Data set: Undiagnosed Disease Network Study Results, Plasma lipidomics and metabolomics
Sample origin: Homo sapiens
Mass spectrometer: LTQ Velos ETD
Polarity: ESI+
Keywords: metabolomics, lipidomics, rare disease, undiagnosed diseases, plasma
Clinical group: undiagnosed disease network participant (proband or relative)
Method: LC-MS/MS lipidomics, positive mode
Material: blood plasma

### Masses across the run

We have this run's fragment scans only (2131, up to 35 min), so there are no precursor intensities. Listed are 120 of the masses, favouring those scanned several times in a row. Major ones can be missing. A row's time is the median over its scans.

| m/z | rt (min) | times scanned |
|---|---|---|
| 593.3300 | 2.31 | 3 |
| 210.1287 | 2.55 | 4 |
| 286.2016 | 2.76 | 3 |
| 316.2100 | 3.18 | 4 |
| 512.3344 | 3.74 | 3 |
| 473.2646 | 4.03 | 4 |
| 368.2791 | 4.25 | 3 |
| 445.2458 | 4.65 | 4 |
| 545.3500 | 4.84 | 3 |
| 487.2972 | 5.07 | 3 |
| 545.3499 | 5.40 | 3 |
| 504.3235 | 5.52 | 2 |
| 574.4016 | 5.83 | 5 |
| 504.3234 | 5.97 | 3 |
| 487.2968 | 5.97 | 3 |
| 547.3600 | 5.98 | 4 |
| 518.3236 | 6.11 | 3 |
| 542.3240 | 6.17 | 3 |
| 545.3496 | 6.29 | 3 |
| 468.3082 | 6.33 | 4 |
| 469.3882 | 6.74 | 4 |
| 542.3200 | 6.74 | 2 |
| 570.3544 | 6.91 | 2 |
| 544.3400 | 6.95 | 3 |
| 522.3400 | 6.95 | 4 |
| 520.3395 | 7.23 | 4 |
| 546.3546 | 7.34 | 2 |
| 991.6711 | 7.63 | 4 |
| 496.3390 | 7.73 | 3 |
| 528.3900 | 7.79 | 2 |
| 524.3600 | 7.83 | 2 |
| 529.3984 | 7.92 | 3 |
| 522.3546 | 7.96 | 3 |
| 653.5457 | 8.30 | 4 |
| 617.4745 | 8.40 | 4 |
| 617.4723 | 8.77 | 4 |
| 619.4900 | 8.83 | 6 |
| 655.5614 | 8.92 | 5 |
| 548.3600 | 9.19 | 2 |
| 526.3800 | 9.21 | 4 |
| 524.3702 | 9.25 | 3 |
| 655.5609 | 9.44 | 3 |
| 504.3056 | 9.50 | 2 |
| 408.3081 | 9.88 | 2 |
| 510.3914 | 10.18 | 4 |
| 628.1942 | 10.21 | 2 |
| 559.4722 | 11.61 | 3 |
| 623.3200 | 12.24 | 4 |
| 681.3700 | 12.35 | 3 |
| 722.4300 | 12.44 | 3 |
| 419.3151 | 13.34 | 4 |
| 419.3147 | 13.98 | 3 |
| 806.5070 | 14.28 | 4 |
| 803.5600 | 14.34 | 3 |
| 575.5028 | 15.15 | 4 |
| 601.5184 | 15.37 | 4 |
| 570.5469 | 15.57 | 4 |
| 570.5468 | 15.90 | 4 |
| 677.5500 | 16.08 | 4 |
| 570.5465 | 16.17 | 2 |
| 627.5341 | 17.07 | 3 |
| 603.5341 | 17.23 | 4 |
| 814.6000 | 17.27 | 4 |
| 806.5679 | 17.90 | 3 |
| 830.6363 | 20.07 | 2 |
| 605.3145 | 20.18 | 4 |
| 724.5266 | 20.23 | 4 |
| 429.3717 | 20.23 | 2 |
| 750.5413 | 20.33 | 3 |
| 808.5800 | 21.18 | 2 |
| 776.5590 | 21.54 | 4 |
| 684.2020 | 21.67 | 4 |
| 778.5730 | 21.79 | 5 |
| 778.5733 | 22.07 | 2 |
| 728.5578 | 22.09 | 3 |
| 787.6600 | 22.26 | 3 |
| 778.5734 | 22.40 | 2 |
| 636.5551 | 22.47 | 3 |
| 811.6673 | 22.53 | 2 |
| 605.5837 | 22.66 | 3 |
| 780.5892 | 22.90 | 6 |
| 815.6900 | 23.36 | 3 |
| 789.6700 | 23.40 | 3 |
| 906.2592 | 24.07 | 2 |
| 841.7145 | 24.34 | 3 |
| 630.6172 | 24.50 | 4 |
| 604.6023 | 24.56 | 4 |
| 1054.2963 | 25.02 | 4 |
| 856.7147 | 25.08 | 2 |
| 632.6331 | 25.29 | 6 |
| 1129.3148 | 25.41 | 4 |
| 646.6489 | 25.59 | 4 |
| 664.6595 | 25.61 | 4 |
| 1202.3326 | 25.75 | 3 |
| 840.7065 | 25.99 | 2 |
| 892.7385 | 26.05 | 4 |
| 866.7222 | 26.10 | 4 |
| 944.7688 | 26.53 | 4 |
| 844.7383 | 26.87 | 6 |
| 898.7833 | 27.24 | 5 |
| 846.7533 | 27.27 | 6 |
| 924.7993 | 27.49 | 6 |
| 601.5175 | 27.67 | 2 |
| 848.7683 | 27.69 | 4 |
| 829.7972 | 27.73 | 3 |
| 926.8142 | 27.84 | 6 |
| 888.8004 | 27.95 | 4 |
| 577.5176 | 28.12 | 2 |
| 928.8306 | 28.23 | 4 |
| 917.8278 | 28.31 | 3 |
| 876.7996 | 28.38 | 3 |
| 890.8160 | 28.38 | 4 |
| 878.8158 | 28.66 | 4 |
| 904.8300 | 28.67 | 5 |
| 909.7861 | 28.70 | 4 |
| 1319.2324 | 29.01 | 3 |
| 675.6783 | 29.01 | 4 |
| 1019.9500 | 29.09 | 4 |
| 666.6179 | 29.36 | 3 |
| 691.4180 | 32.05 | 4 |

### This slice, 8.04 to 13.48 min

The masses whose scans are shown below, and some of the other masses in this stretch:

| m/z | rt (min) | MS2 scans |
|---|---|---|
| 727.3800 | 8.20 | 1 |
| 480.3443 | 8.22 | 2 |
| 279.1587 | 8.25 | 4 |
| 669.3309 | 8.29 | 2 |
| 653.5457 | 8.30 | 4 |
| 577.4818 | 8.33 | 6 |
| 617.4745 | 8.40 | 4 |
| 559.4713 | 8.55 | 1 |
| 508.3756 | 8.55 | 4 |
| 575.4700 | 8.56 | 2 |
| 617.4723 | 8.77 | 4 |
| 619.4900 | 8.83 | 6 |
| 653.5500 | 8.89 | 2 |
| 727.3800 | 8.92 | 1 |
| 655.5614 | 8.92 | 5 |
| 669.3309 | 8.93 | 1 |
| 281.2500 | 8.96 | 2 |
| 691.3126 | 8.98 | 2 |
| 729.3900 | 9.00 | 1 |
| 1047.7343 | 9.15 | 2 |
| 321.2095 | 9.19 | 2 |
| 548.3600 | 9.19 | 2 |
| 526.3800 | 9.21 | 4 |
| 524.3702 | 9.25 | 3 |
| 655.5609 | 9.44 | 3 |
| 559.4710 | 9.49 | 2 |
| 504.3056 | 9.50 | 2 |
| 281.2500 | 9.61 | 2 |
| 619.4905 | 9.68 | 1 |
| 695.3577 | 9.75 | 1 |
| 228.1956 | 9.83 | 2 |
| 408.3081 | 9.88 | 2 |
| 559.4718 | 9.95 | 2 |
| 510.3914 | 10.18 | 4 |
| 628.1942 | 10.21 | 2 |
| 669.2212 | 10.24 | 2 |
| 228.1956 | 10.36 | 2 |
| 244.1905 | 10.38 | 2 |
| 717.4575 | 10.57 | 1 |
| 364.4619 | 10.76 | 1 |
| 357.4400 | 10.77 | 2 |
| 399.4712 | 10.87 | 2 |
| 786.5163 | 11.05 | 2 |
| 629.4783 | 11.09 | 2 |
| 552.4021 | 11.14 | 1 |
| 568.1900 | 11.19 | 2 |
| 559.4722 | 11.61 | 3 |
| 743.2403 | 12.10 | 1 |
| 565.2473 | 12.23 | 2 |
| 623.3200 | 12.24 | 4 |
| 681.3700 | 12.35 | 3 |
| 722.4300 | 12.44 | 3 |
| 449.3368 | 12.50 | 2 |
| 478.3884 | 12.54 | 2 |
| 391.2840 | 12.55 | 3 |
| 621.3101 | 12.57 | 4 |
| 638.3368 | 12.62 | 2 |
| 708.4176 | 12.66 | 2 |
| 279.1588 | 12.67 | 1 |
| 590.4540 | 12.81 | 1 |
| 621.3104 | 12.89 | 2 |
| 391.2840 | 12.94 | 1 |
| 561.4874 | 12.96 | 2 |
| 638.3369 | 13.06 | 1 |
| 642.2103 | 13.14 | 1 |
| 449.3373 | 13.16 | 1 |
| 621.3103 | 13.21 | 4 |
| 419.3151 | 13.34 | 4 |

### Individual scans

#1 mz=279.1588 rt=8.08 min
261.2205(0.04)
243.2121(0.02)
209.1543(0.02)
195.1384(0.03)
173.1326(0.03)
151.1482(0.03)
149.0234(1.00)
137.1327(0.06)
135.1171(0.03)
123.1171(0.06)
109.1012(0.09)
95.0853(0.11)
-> [M+H]+ of C16H22O4; a weak lead is Dibutyl phthalate, CCCCOC(=O)c1ccccc1C(=O)OCCCC or something close to it. Estimated probability 0.50.
Annotated peaks: 95.0853: C7H11+ (loss of C9H12O4); 109.1012: C8H13+ (loss of C8H10O4); 123.1171: C9H15+ (loss of C7H8O4); 137.1327: C10H17+ (loss of C6H6O4); 149.0234: C8H5O3+ (loss of C8H18O)

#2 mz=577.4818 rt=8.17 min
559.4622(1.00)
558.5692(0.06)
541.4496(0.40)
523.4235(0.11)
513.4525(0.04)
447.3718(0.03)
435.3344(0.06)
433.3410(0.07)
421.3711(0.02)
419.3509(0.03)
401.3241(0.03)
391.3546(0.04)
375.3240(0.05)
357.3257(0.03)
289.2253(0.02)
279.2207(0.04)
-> Tentative composition C36H65O5+. A better scan would help confirm this. Some main peaks are unassigned, so the spectrum may be mixed.

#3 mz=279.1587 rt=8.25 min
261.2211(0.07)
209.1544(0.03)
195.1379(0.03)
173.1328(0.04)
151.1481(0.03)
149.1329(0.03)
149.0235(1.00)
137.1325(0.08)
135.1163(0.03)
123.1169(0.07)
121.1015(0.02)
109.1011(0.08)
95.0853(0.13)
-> Ion C16H23O4+, likely [M+H]+ of C16H22O4; structure open. Estimated probability 0.95. Likely class: Benzene and substituted derivatives.
Annotated peaks: 95.0853: C7H11+ (loss of C9H12O4); 109.1011: C8H13+ (loss of C8H10O4); 123.1169: C9H15+ (loss of C7H8O4); 137.1325: C10H17+ (loss of C6H6O4); 149.0235: C8H5O3+ (loss of C8H18O)

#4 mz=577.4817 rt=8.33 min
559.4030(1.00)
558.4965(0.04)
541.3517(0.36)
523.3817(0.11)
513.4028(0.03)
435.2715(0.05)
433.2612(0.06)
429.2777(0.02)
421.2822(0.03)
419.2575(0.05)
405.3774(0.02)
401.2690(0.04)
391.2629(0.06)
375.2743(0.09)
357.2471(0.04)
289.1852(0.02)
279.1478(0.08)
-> Composition C36H65O5+; not identified further. A better scan would help confirm this. Some main peaks are unassigned, so the spectrum may be mixed.

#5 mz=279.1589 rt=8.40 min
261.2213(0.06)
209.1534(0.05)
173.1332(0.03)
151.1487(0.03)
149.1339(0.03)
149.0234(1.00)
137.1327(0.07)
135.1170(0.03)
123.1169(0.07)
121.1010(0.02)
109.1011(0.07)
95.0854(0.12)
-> Ion C16H23O4+, likely [M+H]+ of C16H22O4; structure open. Estimated probability 0.95.
Annotated peaks: 95.0854: C7H11+ (loss of C9H12O4); 109.1011: C8H13+ (loss of C8H10O4); 123.1169: C9H15+ (loss of C7H8O4); 137.1327: C10H17+ (loss of C6H6O4); 149.0234: C8H5O3+ (loss of C8H18O); 209.1534: C13H21O2+ (loss of C3H2O2)

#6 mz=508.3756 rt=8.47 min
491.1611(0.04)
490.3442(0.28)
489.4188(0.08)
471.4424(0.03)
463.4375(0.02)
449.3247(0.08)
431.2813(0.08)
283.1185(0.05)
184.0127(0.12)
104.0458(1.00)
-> Tentative composition C26H55NO6P+.

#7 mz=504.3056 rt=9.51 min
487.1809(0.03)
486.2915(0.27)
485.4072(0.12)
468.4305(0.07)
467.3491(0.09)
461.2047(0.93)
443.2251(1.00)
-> Composition C23H48NNaO7P+; not identified further. A better scan would help confirm this. Some main peaks are unassigned, so the spectrum may be mixed.

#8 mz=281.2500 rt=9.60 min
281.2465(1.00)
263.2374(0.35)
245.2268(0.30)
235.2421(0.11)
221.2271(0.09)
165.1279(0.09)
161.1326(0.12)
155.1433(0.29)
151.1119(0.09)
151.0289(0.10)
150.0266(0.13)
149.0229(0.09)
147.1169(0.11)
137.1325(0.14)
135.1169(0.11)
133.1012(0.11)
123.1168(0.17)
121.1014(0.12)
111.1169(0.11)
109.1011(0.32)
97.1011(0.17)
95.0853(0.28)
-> Tentative composition C18H33O2+. Estimated probability 0.80.
Annotated peaks: 95.0853: C7H11+ (loss of C11H22O2); 97.1011: C7H13+ (loss of C11H20O2); 109.1011: C8H13+ (loss of C10H20O2); 111.1169: C8H15+ (loss of C10H18O2); 121.1014: C9H13+ (loss of C9H20O2); 123.1168: C9H15+ (loss of C9H18O2); 133.1012: C10H13+; 135.1169: C10H15+ (loss of C8H18O2); 137.1325: C10H17+ (loss of C8H16O2); 147.1169: C11H15+; 151.1119: C10H15O+ (loss of C8H18O); 155.1433: C10H19O+ (loss of C8H14O); 165.1279: C11H17O+ (loss of C7H16O); 221.2271: C16H29+ (loss of C2H4O2); 235.2421: C17H31+ (loss of CH2O2); 245.2268: C18H29+ (loss of 2 H2O); 263.2374: C18H31O+ (loss of H2O); 281.2465: C18H33O2+ precursor

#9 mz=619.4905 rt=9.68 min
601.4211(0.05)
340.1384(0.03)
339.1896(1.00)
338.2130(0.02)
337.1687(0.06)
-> Tentative composition C36H68NaO6+. A better scan would help confirm this. Some main peaks are unassigned, so the spectrum may be mixed.

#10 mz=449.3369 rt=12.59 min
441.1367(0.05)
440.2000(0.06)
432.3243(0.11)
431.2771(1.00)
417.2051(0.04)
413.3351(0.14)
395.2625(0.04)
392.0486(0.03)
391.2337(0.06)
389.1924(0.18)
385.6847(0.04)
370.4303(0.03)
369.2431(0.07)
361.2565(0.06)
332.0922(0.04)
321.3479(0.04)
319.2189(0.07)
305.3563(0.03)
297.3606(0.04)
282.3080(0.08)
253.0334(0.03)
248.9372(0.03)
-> Tentative composition C26H45N2O4+. A better scan would help confirm this. Some main peaks are unassigned, so the spectrum may be mixed.

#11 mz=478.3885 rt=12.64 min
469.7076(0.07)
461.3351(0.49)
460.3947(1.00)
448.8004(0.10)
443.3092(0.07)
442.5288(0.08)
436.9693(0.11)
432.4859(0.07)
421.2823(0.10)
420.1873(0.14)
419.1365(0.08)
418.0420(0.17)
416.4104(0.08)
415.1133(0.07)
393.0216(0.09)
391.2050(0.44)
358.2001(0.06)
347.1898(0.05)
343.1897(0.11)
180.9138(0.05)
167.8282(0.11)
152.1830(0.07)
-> Tentative composition C29H52NO4+. Some main peaks are unassigned, so the spectrum may be mixed.

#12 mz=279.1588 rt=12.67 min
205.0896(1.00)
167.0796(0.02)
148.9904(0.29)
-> Tentative composition C16H23O4+. Some main peaks are unassigned, so the spectrum may be mixed.

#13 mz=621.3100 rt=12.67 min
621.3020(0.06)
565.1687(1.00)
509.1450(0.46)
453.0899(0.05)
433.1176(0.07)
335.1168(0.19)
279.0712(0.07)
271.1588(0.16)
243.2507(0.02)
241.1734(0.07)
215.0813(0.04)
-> Composition C33H51O7P2+; not identified further. A better scan would help confirm this. Some main peaks are unassigned, so the spectrum may be mixed.

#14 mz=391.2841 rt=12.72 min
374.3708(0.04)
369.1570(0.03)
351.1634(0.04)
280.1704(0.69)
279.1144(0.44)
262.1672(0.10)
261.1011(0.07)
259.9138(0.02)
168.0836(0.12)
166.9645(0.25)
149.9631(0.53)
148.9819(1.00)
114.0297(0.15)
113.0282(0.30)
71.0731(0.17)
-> Tentative composition C24H39O4+. A better scan would help confirm this. Some main peaks are unassigned, so the spectrum may be mixed.

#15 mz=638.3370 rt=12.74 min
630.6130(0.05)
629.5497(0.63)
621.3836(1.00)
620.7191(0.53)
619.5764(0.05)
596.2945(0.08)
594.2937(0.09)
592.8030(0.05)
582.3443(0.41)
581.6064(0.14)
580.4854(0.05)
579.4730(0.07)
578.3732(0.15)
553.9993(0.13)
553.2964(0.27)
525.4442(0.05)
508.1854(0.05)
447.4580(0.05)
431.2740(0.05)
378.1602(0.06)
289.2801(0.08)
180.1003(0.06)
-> Tentative composition C33H54NO7P2+. Another ion of the same compound would help confirm this. Some main peaks are unassigned, so the spectrum may be mixed.

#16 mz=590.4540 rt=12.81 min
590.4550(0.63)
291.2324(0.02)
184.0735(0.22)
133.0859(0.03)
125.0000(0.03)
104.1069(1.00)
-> Tentatively the lipid LPC O-24:2 (C32H64NO6P, [M+H]+). Estimated probability 0.67.
Annotated peaks: 104.1069: C5H14NO+; 184.0735: C5H15NO4P+; 590.4550: C32H65NO6P+ precursor

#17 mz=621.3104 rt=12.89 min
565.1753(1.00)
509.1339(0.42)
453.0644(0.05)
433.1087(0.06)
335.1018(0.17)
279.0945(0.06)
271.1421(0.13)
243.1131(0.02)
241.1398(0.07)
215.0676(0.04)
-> Composition C33H51O7P2+; not identified further. A better scan would help confirm this. Some main peaks are unassigned, so the spectrum may be mixed.

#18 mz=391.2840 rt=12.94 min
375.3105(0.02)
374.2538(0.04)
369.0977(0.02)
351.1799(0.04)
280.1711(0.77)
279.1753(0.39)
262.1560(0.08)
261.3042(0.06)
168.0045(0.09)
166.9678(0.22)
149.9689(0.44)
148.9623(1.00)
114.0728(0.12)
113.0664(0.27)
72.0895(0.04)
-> Tentative composition C24H39O4+. A better scan would help confirm this. Some main peaks are unassigned, so the spectrum may be mixed.

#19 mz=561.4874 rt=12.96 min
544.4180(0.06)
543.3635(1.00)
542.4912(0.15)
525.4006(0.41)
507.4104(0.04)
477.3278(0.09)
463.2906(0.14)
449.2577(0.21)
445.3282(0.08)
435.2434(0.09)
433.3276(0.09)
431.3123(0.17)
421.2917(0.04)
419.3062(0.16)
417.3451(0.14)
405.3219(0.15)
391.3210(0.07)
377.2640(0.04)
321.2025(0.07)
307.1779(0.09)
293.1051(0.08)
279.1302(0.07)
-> Composition C36H65O4+; not identified further. A better scan would help confirm this. Some main peaks are unassigned, so the spectrum may be mixed.

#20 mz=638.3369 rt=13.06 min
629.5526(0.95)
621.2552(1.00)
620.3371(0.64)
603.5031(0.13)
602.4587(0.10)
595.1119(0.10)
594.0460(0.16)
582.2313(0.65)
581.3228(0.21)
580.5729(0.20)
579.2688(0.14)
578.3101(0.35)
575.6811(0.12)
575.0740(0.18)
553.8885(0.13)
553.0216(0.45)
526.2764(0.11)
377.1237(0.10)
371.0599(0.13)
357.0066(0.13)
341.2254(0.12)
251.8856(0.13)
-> Tentative composition C33H54NO7P2+. Another ion of the same compound would help confirm this. Some main peaks are unassigned, so the spectrum may be mixed.

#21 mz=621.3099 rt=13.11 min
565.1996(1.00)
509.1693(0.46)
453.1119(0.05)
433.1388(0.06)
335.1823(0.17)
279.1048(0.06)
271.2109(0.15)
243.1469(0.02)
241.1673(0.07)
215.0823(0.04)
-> Composition C33H51O7P2+; not identified further. A better scan would help confirm this. Some main peaks are unassigned, so the spectrum may be mixed.

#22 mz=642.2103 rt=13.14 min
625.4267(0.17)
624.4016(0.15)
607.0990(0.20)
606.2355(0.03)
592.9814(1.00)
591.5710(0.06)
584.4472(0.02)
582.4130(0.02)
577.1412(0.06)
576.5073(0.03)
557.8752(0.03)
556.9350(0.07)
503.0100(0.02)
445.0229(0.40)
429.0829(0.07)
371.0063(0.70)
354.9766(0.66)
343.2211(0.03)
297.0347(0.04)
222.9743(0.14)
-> Likely siloxane background ion. A better scan would help confirm this. Estimated probability 0.93.

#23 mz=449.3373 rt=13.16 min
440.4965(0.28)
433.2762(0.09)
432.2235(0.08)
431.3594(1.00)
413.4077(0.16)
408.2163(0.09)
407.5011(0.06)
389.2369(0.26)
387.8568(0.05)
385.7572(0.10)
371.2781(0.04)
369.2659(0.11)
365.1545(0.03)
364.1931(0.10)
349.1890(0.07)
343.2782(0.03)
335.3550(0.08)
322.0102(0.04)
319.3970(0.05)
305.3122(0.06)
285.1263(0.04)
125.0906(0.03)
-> Tentative composition C26H45N2O4+. A better scan would help confirm this. Some main peaks are unassigned, so the spectrum may be mixed.

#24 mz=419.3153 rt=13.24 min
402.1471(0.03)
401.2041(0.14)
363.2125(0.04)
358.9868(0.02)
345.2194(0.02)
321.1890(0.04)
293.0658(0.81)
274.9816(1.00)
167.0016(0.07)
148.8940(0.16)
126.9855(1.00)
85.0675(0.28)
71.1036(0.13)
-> Composition C26H43O4+; not identified further. A better scan would help confirm this. Some main peaks are unassigned, so the spectrum may be mixed.

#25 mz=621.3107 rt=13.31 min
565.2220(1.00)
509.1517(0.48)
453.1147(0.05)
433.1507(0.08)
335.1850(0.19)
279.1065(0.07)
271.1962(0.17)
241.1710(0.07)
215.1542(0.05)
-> Composition C33H51O7P2+; not identified further. A better scan would help confirm this. Some main peaks are unassigned, so the spectrum may be mixed.

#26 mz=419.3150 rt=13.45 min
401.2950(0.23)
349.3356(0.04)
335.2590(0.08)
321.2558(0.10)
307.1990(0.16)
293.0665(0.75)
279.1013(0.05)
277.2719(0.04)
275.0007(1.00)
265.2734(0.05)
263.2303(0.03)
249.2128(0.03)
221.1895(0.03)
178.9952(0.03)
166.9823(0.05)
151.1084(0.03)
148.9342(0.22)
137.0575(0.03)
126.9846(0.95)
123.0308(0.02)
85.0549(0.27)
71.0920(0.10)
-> Composition C26H43O4+; not identified further. A better scan would help confirm this. Some main peaks are unassigned, so the spectrum may be mixed.

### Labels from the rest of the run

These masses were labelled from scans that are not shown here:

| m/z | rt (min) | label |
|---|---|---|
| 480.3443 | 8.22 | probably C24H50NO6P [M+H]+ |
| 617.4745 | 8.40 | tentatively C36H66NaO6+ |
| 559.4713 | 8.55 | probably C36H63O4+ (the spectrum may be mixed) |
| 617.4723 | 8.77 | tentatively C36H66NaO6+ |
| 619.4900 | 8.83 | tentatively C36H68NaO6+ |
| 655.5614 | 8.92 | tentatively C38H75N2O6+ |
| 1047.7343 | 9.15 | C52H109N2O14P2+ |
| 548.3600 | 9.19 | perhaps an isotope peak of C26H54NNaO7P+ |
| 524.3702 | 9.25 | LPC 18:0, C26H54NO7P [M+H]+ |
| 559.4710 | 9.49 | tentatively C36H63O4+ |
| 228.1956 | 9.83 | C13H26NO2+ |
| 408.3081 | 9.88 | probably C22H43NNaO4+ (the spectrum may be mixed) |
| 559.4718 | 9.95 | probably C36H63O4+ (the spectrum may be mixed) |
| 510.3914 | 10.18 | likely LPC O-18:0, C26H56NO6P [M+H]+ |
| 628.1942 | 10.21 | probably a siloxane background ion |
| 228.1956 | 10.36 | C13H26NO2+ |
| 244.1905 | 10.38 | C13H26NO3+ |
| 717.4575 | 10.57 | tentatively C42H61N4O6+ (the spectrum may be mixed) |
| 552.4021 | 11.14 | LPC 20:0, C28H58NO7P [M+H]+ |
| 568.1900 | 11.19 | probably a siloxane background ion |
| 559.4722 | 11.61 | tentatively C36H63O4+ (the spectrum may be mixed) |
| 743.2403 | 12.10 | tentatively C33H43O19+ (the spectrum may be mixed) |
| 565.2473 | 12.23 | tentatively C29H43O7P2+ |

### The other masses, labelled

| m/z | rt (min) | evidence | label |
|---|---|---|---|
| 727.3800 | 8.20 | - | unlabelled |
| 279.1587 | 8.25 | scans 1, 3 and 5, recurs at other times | tentatively Dibutyl phthalate or an isomer, C16H22O4 [M+H]+, usually a lab contaminant (perhaps background, or a peak's tail) |
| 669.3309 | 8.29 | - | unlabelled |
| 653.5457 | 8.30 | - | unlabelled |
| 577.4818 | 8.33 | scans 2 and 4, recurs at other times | tentatively C36H65O5+ (the spectrum may be mixed) (perhaps background, or a peak's tail) |
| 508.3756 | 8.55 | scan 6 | tentatively C26H55NO6P+ |
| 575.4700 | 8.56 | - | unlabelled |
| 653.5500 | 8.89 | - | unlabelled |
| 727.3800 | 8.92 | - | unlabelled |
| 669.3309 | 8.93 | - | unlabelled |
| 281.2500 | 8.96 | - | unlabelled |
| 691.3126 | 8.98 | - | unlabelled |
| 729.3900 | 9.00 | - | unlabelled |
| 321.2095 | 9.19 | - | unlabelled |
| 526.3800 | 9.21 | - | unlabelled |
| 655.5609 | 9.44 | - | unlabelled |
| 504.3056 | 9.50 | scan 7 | probably C23H48NNaO7P+ (the spectrum may be mixed) |
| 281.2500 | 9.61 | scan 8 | tentatively C18H33O2+ |
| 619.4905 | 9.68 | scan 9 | tentatively C36H68NaO6+ (the spectrum may be mixed) |
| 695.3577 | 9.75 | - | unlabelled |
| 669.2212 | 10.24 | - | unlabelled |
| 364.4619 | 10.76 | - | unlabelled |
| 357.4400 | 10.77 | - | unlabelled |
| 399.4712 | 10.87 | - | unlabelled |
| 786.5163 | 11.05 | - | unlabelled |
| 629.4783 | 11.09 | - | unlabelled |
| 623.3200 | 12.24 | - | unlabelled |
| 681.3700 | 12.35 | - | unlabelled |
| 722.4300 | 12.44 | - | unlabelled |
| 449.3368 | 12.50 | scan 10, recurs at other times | tentatively C26H45N2O4+ (the spectrum may be mixed) (perhaps background, or a peak's tail) |
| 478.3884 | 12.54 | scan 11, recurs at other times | tentatively C29H52NO4+ (the spectrum may be mixed) (perhaps background, or a peak's tail) |
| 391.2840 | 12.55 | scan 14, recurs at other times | tentatively C24H39O4+ (the spectrum may be mixed) (perhaps background, or a peak's tail) |
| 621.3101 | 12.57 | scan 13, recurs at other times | probably C33H51O7P2+ (the spectrum may be mixed) (perhaps background, or a peak's tail) |
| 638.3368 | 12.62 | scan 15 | tentatively C33H54NO7P2+ (the spectrum may be mixed) |
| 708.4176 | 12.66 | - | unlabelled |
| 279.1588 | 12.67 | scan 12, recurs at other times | tentatively C16H23O4+ (the spectrum may be mixed) (perhaps background, or a peak's tail) |
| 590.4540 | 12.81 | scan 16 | tentatively LPC O-24:2, C32H64NO6P [M+H]+ |
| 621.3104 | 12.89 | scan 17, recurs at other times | probably C33H51O7P2+ (the spectrum may be mixed) (perhaps background, or a peak's tail) |
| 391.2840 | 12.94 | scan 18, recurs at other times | tentatively C24H39O4+ (the spectrum may be mixed) (perhaps background, or a peak's tail) |
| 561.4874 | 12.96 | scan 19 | probably C36H65O4+ (the spectrum may be mixed) |
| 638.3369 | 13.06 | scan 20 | tentatively C33H54NO7P2+ (the spectrum may be mixed) |
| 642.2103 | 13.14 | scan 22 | probably a siloxane background ion |
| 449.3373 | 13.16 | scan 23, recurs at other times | tentatively C26H45N2O4+ (the spectrum may be mixed) (perhaps background, or a peak's tail) |
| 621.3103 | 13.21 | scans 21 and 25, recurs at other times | probably C33H51O7P2+ (the spectrum may be mixed) (perhaps background, or a peak's tail) |
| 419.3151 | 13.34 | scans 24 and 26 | probably C26H43O4+ (the spectrum may be mixed) |